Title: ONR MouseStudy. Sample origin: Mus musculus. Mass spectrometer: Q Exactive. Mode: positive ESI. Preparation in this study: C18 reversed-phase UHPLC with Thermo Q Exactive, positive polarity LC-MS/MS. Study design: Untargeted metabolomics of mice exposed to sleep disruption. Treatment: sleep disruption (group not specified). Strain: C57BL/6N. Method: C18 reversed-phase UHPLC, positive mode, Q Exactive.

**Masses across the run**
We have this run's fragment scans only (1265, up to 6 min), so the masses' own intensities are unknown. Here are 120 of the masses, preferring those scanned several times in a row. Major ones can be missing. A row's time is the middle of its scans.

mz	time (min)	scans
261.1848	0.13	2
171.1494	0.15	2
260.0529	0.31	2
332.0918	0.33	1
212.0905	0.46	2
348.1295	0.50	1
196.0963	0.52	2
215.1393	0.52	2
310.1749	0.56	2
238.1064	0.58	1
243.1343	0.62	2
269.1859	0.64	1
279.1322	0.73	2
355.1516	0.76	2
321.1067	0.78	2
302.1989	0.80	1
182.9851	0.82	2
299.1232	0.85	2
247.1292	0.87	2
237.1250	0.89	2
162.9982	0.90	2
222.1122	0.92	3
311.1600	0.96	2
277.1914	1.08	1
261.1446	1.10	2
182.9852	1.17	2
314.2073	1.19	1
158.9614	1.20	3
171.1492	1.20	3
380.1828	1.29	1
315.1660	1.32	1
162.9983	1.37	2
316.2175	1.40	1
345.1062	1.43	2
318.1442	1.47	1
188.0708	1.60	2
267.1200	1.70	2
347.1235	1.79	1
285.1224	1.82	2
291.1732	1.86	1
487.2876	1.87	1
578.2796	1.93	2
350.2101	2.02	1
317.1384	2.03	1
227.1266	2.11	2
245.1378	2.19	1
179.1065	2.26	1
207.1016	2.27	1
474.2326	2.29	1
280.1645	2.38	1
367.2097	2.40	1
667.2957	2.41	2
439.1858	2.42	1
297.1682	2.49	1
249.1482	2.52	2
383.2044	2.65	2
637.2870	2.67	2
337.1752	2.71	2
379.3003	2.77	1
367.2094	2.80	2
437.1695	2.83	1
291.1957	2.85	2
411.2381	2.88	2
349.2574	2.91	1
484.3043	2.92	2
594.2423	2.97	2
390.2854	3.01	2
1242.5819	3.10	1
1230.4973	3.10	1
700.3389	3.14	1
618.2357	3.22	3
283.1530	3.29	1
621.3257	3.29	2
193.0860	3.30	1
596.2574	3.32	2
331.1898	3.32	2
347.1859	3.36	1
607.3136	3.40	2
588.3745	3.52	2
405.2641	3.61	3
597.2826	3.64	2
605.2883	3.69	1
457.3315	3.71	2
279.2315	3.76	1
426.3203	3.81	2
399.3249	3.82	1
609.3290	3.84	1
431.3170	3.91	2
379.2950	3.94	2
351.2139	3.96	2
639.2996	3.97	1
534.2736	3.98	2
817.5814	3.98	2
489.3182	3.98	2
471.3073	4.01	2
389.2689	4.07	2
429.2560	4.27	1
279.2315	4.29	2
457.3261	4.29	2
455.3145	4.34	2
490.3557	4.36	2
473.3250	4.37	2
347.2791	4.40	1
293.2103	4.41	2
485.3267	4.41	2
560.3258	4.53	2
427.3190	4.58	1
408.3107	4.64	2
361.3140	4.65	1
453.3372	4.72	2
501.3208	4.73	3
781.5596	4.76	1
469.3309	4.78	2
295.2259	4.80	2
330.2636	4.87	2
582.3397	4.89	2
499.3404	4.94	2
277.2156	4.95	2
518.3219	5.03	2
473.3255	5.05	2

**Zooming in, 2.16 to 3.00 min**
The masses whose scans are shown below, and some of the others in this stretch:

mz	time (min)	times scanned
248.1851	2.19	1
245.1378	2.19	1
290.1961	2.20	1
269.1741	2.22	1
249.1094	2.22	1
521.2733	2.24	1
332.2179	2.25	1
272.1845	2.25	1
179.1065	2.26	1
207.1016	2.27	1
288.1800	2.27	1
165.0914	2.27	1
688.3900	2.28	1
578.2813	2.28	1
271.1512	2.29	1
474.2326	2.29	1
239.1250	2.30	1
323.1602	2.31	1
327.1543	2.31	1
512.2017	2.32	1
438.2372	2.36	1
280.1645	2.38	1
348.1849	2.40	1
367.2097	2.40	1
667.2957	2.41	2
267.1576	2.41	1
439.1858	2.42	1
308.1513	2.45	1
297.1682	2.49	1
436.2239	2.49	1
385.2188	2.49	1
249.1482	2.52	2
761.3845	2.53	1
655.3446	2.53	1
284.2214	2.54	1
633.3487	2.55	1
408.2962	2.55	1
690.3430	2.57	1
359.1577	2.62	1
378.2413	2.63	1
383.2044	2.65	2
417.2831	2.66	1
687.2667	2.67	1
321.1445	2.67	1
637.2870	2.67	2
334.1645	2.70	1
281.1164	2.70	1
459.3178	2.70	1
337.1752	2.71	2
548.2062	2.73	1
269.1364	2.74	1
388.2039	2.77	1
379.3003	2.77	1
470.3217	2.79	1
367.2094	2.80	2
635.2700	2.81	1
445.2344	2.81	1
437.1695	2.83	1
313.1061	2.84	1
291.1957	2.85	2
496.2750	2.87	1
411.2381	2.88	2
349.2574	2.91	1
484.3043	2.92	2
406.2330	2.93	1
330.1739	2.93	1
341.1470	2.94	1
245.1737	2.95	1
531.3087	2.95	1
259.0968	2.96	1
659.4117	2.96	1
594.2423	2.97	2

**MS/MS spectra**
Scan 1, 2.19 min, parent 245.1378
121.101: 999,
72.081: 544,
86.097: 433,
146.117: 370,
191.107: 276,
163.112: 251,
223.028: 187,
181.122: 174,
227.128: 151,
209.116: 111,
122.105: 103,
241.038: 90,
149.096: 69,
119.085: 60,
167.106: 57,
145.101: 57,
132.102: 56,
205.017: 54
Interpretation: Formula candidates: C13H17N4O+, score 0.61. Top candidate: [M+H]+ of C13H16N4O. Under C13H17N4O+: fragment formulas: 227.128 C13H15N4+, 163.112 C11H15O+, 149.096 C10H13O+, 145.101 C11H13+, 119.085 C9H11+, 86.097 C5H12N+, 72.081 C4H10N+. Mass differences fit H2O to 227.128.

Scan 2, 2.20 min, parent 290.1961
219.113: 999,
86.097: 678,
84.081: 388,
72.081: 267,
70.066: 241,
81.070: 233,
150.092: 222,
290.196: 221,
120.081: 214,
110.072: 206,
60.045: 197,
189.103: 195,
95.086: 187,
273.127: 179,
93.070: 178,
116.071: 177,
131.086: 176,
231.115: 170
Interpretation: Ion formula probably C14H28NO5+. This ion alone may not settle the call.
Assigned peaks: 290.196 = C14H28NO5+ (precursor); 150.092 = C9H12NO+; 131.086 = C10H11+; 120.081 = C8H10N+; 116.071 = C5H10NO2+; 95.086 = C7H11+; 93.070 = C7H9+; 86.097 = C5H12N+; 84.081 = C5H10N+; 81.070 = C6H9+; 72.081 = C4H10N+; 70.066 = C4H8N+; 60.045 = C2H6NO+

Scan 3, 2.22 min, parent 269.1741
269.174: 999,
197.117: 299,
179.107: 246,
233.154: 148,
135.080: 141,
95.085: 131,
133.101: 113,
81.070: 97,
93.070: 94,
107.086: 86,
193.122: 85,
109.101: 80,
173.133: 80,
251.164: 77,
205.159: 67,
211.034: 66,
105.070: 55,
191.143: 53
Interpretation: Mass differences fit H2O to 251.164, 2 H2O to 233.154, CH2O2 + H2O to 205.159. By mass alone: 133.101 C10H13+, 109.101 C8H13+, 107.086 C8H11+, 105.070 C8H9+, 95.085 C7H11+, 93.070 C7H9+, 81.070 C6H9+.

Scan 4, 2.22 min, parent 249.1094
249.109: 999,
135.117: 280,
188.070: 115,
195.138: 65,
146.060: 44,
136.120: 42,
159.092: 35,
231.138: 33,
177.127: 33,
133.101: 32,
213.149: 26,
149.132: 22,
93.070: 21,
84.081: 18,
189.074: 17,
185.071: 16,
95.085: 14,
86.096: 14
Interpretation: Likely formula C12H18O4 ([M+Na]+, ion C12H18NaO4+).
Assigned peaks: 249.109 = C12H18NaO4+ (precursor); 135.117 = C10H15+; 133.101 = C10H13+; 95.085 = C7H11+; 93.070 = C7H9+

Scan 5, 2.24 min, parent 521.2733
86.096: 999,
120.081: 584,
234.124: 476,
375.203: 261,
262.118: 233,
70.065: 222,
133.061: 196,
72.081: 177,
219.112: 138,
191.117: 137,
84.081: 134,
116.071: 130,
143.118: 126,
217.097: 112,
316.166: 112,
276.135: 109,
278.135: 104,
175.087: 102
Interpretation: Ion formula probably C24H37N6O7+.
Assigned peaks: 375.203 = C19H27N4O4+; 316.166 = C17H22N3O3+; 278.135 = C10H20N3O6+; 276.135 = C14H18N3O3+; 262.118 = C13H16N3O3+; 234.124 = C12H16N3O2+; 219.112 = C12H15N2O2+; 217.097 = C12H13N2O2+; 191.117 = C11H15N2O+; 175.087 = C10H11N2O+; 143.118 = C7H15N2O+; 133.061 = C4H9N2O3+; 120.081 = C8H10N+; 116.071 = C5H10NO2+; 86.096 = C5H12N+; 84.081 = C5H10N+; 72.081 = C4H10N+; 70.065 = C4H8N+

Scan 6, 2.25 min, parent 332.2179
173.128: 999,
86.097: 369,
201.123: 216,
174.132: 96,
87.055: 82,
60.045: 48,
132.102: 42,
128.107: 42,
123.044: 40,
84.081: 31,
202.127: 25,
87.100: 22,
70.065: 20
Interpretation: Likely formula C15H29N3O5 ([M+H]+, ion C15H30N3O5+).
Chance of each structure for C15H29N3O5 [M+H]+: Ser-Ile-Ile, CCC(C)C(NC(=O)C(NC(=O)C(N)CO)C(C)CC)C(=O)O: 16%; Ser-Ile-Leu, CCC(C)C(NC(=O)C(N)CO)C(=O)NC(CC(C)C)C(=O)O: 10%; Ser-Leu-Leu, CC(C)CC(NC(=O)C(CC(C)C)NC(=O)C(N)CO)C(=O)O: 4%; Ser-Leu-Ile, CCC(C)C(NC(=O)C(CC(C)C)NC(=O)C(N)CO)C(=O)O: 4%; not listed: 66%
Assigned peaks: 201.123 = C9H17N2O3+; 173.128 = C8H17N2O2+; 132.102 = C6H14NO2+; 128.107 = C7H14NO+; 87.055 = C3H7N2O+; 86.097 = C5H12N+; 60.045 = C2H6NO+

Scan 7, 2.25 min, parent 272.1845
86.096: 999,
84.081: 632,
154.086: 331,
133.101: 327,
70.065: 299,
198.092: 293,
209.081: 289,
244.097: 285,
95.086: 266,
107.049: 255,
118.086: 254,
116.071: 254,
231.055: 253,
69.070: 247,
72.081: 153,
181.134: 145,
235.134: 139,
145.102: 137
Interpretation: Ion formula probably C14H26NO4+.
Assigned peaks: 154.086 = C8H12NO2+; 145.102 = C11H13+; 133.101 = C10H13+; 118.086 = C5H12NO2+; 116.071 = C5H10NO2+; 107.049 = C7H7O+; 95.086 = C7H11+; 86.096 = C5H12N+; 84.081 = C5H10N+; 72.081 = C4H10N+; 70.065 = C4H8N+; 69.070 = C5H9+

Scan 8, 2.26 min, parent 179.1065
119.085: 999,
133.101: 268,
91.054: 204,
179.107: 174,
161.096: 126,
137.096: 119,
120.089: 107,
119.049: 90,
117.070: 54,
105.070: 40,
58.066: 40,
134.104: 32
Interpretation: Likely formula C11H14O2 ([M+H]+, ion C11H15O2+).
Assigned peaks: 179.107 = C11H15O2+ (precursor); 161.096 = C11H13O+; 137.096 = C9H13O+; 133.101 = C10H13+; 119.085 = C9H11+; 119.049 = C8H7O+; 117.070 = C9H9+; 105.070 = C8H9+; 91.054 = C7H7+

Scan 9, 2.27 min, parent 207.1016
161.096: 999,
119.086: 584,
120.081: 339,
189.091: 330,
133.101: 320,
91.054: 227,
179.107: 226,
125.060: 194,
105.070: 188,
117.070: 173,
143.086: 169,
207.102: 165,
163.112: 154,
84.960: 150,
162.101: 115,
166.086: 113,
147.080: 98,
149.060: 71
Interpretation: Mass differences fit H2O to 189.091, CO to 179.107, CH2O2 to 161.096, C2H2O3 to 133.101. By mass alone: 143.086 C11H11+, 133.101 C10H13+, 119.086 C9H11+, 117.070 C9H9+, 105.070 C8H9+, 91.054 C7H7+. Possible markers: 91.054 (benzyl or tropylium).

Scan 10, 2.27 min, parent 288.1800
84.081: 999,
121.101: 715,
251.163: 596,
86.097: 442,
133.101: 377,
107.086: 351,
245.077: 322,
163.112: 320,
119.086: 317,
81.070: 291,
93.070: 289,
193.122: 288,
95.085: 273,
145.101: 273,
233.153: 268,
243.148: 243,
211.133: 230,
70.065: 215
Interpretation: Ion formula probably C14H26NO5+.
Assigned peaks: 211.133 = C12H19O3+; 193.122 = C12H17O2+; 163.112 = C11H15O+; 145.101 = C11H13+; 133.101 = C10H13+; 119.086 = C9H11+; 107.086 = C8H11+; 95.085 = C7H11+; 93.070 = C7H9+; 81.070 = C6H9+

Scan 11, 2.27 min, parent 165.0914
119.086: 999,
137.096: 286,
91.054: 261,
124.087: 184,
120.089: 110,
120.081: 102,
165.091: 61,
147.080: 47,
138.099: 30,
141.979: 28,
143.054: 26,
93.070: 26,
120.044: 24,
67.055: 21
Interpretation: Formula candidates: C10H13O2+, score 0.88. Under C10H13O2+: fragments: 147.080 C10H11O+, 137.096 C9H13O+, 119.086 C9H11+, 91.054 C7H7+. Mass differences fit CO to 137.096, CH2O2 to 119.086.

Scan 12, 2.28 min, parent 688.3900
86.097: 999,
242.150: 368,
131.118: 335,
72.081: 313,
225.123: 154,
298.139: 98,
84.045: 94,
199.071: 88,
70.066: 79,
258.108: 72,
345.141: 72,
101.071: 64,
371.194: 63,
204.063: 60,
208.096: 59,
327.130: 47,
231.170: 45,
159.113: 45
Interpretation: Likely formula C30H53N7O11 ([M+H]+, ion C30H54N7O11+).
Assigned peaks: 242.150 = C11H20N3O3+; 231.170 = C11H23N2O3+; 225.123 = C11H17N2O3+; 208.096 = C11H14NO3+; 199.071 = C8H11N2O4+; 159.113 = C7H15N2O2+; 131.118 = C6H15N2O+; 101.071 = C4H9N2O+; 86.097 = C5H12N+; 84.045 = C4H6NO+; 72.081 = C4H10N+; 70.066 = C4H8N+

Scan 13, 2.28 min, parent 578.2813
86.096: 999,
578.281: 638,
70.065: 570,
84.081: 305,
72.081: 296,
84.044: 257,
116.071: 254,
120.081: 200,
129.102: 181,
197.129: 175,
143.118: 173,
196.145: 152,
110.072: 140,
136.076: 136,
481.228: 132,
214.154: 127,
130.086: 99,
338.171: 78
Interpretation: Likely formula C25H41N5O9 ([M+Na]+, ion C25H41N5NaO9+). This scan alone may not settle the call.
Assigned peaks: 578.281 = C25H41N5NaO9+ (precursor); 196.145 = C10H18N3O+; 143.118 = C7H15N2O+; 136.076 = C8H10NO+; 130.086 = C6H12NO2+; 129.102 = C6H13N2O+; 120.081 = C8H10N+; 116.071 = C5H10NO2+; 110.072 = C5H8N3+; 86.096 = C5H12N+; 84.081 = C5H10N+; 84.044 = C4H6NO+; 72.081 = C4H10N+; 70.065 = C4H8N+

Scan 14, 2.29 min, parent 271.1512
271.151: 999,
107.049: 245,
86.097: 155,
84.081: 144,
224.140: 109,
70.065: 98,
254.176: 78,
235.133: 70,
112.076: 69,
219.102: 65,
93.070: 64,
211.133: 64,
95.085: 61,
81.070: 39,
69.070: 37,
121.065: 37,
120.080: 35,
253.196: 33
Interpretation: Ion formula probably C10H19N6O3+. This spectrum alone may not be enough to confirm it.
Assigned peaks: 271.151 = C10H19N6O3+ (precursor); 112.076 = C6H10NO+; 86.097 = C5H12N+; 84.081 = C5H10N+; 81.070 = C6H9+; 70.065 = C4H8N+; 69.070 = C5H9+

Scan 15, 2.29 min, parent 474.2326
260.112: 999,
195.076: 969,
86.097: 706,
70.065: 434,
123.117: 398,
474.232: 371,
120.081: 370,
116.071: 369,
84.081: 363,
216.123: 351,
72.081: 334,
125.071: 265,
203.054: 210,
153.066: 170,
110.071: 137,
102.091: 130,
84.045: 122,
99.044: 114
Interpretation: By mass alone: 123.117 C9H15+, 120.081 C8H10N+, 116.071 C5H10NO2+, 86.097 C5H12N+, 84.081 C5H10N+, 84.045 C4H6NO+, 72.081 C4H10N+, 70.065 C4H8N+. Possible markers: 120.081 (phenylalanine immonium), 86.097 (leucine or isoleucine immonium), 84.081 (lysine or pipecolate immonium).

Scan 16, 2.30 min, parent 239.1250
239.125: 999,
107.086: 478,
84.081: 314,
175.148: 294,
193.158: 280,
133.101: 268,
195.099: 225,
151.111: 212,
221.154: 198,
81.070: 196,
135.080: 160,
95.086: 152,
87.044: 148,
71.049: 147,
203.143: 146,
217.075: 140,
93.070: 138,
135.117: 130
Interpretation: By mass alone: 95.086 C7H11+, 87.044 C4H7O2+, 81.070 C6H9+.

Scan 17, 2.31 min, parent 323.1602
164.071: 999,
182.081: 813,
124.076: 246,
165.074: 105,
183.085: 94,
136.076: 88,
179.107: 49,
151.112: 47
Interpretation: Ion formula probably C16H23N2O5+.
Assigned peaks: 182.081 = C9H12NO3+; 179.107 = C11H15O2+; 164.071 = C9H10NO2+; 151.112 = C10H15O+; 136.076 = C8H10NO+; 124.076 = C7H10NO+

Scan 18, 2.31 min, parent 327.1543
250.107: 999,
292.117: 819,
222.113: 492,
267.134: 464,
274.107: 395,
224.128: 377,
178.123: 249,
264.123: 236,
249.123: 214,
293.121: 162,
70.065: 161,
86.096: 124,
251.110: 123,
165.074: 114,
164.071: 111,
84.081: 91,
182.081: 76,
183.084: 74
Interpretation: Ion formula probably C15H23N2O6+.
Assigned peaks: 292.117 = C15H18NO5+; 274.107 = C15H16NO4+; 267.134 = C13H19N2O4+; 264.123 = C14H18NO4+; 250.107 = C13H16NO4+; 249.123 = C13H17N2O3+; 224.128 = C12H18NO3+; 222.113 = C12H16NO3+; 182.081 = C9H12NO3+; 178.123 = C11H16NO+; 165.074 = C6H13O5+; 164.071 = C9H10NO2+; 86.096 = C5H12N+; 84.081 = C5H10N+; 70.065 = C4H8N+

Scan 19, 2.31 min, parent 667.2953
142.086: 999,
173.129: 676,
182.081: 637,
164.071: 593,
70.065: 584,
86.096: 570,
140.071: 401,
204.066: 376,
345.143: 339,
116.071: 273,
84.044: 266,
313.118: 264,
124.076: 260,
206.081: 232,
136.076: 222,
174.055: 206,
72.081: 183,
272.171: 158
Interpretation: Ion formula probably C34H43N4O10+.
Assigned peaks: 313.118 = C17H17N2O4+; 206.081 = C11H12NO3+; 204.066 = C11H10NO3+; 182.081 = C9H12NO3+; 174.055 = C10H8NO2+; 173.129 = C8H17N2O2+; 164.071 = C9H10NO2+; 142.086 = C7H12NO2+; 140.071 = C7H10NO2+; 136.076 = C8H10NO+; 124.076 = C7H10NO+; 116.071 = C5H10NO2+; 86.096 = C5H12N+; 84.044 = C4H6NO+; 72.081 = C4H10N+; 70.065 = C4H8N+

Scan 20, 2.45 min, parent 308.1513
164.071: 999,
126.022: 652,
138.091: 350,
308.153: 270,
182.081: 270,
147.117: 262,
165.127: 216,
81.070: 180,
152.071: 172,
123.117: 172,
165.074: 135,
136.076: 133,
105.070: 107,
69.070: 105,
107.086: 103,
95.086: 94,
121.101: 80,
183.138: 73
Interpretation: Likely formula C13H25NO5S ([M+H]+, ion C13H26NO5S+).
Assigned peaks: 308.153 = C13H26NO5S+ (precursor); 183.138 = C11H19O2+; 165.127 = C11H17O+; 164.071 = C9H10NO2+; 152.071 = C8H10NO2+; 147.117 = C11H15+; 138.091 = C8H12NO+; 136.076 = C8H10NO+; 126.022 = C2H8NO3S+; 123.117 = C9H15+; 107.086 = C8H11+; 105.070 = C8H9+; 95.086 = C7H11+; 81.070 = C6H9+; 69.070 = C5H9+

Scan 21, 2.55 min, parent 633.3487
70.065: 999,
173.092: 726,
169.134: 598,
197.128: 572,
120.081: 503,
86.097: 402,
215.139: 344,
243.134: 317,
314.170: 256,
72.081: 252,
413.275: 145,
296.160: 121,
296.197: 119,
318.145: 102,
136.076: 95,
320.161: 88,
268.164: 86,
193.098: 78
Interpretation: By mass alone: 120.081 C8H10N+, 86.097 C5H12N+, 72.081 C4H10N+, 70.065 C4H8N+. Possible markers: 120.081 (phenylalanine immonium), 86.097 (leucine or isoleucine immonium), 70.065 (proline immonium).

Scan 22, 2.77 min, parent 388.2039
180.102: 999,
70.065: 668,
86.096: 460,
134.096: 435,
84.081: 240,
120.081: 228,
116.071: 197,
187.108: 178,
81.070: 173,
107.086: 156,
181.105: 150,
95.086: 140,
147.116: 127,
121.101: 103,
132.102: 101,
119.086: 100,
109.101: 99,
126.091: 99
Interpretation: By mass alone: 134.096 C9H12N+, 120.081 C8H10N+, 119.086 C9H11+, 116.071 C5H10NO2+, 109.101 C8H13+, 107.086 C8H11+, 95.086 C7H11+, 86.096 C5H12N+, 84.081 C5H10N+, 81.070 C6H9+, 70.065 C4H8N+. Possible markers: 120.081 (phenylalanine immonium), 86.096 (leucine or isoleucine immonium), 84.081 (lysine or pipecolate immonium).

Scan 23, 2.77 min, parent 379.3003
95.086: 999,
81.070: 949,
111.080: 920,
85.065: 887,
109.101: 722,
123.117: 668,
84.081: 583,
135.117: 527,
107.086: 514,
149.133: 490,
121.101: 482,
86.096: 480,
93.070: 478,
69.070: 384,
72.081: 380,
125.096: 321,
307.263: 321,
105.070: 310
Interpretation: By mass alone: 149.133 C11H17+, 135.117 C10H15+, 123.117 C9H15+, 109.101 C8H13+, 107.086 C8H11+, 105.070 C8H9+, 95.086 C7H11+, 93.070 C7H9+, 86.096 C5H12N+, 84.081 C5H10N+, 81.070 C6H9+, 72.081 C4H10N+, 69.070 C5H9+. Possible markers: 86.096 (leucine or isoleucine immonium), 84.081 (lysine or pipecolate immonium).

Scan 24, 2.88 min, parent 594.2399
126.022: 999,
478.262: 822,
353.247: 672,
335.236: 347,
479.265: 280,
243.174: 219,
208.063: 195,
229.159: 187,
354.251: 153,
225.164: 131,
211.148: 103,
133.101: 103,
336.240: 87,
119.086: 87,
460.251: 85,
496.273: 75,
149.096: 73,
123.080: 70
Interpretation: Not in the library, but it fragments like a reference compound (CC(CCC(=O)NCCS(=O)(=O)O)C1CCC2C3CCC4CC(OS(=O)(=O)O)CCC4(C)C3CC(O)C12C) offset by +13.9793 = +O -H2. 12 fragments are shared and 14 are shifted. Formula C26H43NO10S2, [M+H]+. The scaffold is a hypothesis.
Assigned peaks: 353.247 = C24H33O2+; 335.236 = C24H31O+; 243.174 = C17H23O+; 229.159 = C16H21O+; 225.164 = C17H21+; 211.148 = C16H19+; 208.063 = C7H14NO4S+; 149.096 = C10H13O+; 133.101 = C10H13+; 126.022 = C2H8NO3S+

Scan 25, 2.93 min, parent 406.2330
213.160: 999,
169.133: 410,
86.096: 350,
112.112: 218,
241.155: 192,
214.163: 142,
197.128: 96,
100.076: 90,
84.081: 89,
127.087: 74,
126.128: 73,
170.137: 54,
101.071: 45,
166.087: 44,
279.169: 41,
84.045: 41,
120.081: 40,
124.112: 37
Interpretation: Likely formula C21H31N3O5 ([M+H]+, ion C21H32N3O5+).
Assigned peaks: 279.169 = C15H23N2O3+; 241.155 = C12H21N2O3+; 213.160 = C11H21N2O2+; 197.128 = C10H17N2O2+; 169.133 = C9H17N2O+; 166.087 = C9H12NO2+; 127.087 = C6H11N2O+; 126.128 = C8H16N+; 120.081 = C8H10N+; 112.112 = C7H14N+; 101.071 = C4H9N2O+; 100.076 = C5H10NO+; 86.096 = C5H12N+; 84.081 = C5H10N+; 84.045 = C4H6NO+

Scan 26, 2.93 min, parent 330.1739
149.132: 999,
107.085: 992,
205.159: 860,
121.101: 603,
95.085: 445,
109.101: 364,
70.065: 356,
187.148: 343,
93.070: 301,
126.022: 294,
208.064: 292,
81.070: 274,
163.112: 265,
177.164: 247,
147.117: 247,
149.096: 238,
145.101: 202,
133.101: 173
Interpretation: Ion formula probably C16H28NO4S+. This scan alone may not settle the call.
Assigned peaks: 208.064 = C7H14NO4S+; 205.159 = C14H21O+; 187.148 = C14H19+; 177.164 = C13H21+; 163.112 = C11H15O+; 149.132 = C11H17+; 149.096 = C10H13O+; 147.117 = C11H15+; 145.101 = C11H13+; 133.101 = C10H13+; 126.022 = C2H8NO3S+; 109.101 = C8H13+; 107.085 = C8H11+; 95.085 = C7H11+; 93.070 = C7H9+; 81.070 = C6H9+; 70.065 = C4H8N+

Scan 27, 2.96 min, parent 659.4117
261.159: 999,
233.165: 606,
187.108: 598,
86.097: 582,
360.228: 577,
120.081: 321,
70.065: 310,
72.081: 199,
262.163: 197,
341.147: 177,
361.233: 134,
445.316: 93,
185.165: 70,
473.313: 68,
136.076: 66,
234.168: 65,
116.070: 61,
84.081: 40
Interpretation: Likely formula C34H54N6O7 ([M+H]+, ion C34H55N6O7+).
Assigned peaks: 360.228 = C20H30N3O3+; 261.159 = C15H21N2O2+; 233.165 = C14H21N2O+; 187.108 = C8H15N2O3+; 185.165 = C10H21N2O+; 136.076 = C8H10NO+; 120.081 = C8H10N+; 116.070 = C5H10NO2+; 86.097 = C5H12N+; 72.081 = C4H10N+; 70.065 = C4H8N+

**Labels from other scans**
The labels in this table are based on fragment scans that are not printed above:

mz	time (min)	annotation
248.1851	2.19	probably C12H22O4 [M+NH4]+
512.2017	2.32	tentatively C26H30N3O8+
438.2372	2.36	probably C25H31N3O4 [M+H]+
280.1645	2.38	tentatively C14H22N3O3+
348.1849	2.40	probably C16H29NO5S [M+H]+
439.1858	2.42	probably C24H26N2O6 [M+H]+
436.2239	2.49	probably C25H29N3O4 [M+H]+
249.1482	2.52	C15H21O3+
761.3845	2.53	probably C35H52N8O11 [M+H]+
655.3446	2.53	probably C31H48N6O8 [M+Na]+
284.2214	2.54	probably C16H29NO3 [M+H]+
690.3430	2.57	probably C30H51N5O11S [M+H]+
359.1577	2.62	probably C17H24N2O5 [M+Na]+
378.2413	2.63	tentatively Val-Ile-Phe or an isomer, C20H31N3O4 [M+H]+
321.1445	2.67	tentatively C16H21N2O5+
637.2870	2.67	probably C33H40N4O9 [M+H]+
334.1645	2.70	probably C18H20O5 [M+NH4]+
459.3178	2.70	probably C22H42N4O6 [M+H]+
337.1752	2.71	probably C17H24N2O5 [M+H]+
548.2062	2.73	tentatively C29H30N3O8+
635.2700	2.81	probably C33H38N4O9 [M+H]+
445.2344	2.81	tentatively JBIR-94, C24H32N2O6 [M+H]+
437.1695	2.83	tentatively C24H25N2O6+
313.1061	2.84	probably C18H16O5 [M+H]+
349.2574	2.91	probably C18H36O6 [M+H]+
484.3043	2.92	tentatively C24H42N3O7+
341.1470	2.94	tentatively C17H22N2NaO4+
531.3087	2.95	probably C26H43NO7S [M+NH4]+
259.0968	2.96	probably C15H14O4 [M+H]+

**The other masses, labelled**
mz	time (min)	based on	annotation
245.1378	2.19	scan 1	unassigned
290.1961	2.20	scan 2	tentatively C14H28NO5+
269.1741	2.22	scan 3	unassigned
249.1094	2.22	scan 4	probably C12H18O4 [M+Na]+
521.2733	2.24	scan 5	tentatively C24H37N6O7+
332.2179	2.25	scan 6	probably C15H29N3O5 [M+H]+
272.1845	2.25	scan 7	tentatively C14H26NO4+
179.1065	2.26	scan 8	probably C11H14O2 [M+H]+
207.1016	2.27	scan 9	unassigned
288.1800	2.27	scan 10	tentatively C14H26NO5+
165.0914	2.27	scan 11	unassigned
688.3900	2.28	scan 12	probably C30H53N7O11 [M+H]+
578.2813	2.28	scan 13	probably C25H41N5O9 [M+Na]+
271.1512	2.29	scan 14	tentatively C10H19N6O3+
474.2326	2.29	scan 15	unassigned
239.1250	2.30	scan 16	unassigned
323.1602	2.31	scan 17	tentatively C16H23N2O5+
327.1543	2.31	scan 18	tentatively C15H23N2O6+
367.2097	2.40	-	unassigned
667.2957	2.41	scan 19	tentatively C34H43N4O10+
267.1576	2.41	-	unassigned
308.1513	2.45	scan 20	probably C13H25NO5S [M+H]+
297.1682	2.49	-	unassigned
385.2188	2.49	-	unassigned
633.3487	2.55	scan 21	unassigned
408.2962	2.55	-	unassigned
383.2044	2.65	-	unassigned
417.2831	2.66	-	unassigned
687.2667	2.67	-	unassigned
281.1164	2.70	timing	probably [M+H-2H2O]+ of the molecule that gives 334.1645 (C18H20O5)
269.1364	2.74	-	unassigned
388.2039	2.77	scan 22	unassigned
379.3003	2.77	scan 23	unassigned
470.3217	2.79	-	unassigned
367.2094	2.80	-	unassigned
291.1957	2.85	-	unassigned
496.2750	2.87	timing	probably [M+H-H2O]+ of the molecule that gives 531.3087 (C26H43NO7S)
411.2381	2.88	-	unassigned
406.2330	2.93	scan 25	probably C21H31N3O5 [M+H]+
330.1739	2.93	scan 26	tentatively C16H28NO4S+
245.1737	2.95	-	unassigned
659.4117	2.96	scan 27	probably C34H54N6O7 [M+H]+
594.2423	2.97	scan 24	probably C26H43NO10S2 [M+H]+

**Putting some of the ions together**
- At 2.70 min, 2 masses probably come from one molecule, C18H20O5: 334.1645 [M+NH4]+ and 281.1164 [M+H-2H2O]+.
- At 2.95 min, 2 masses probably come from one molecule, C26H43NO7S: 531.3087 [M+NH4]+ and 496.2750 [M+H-H2O]+.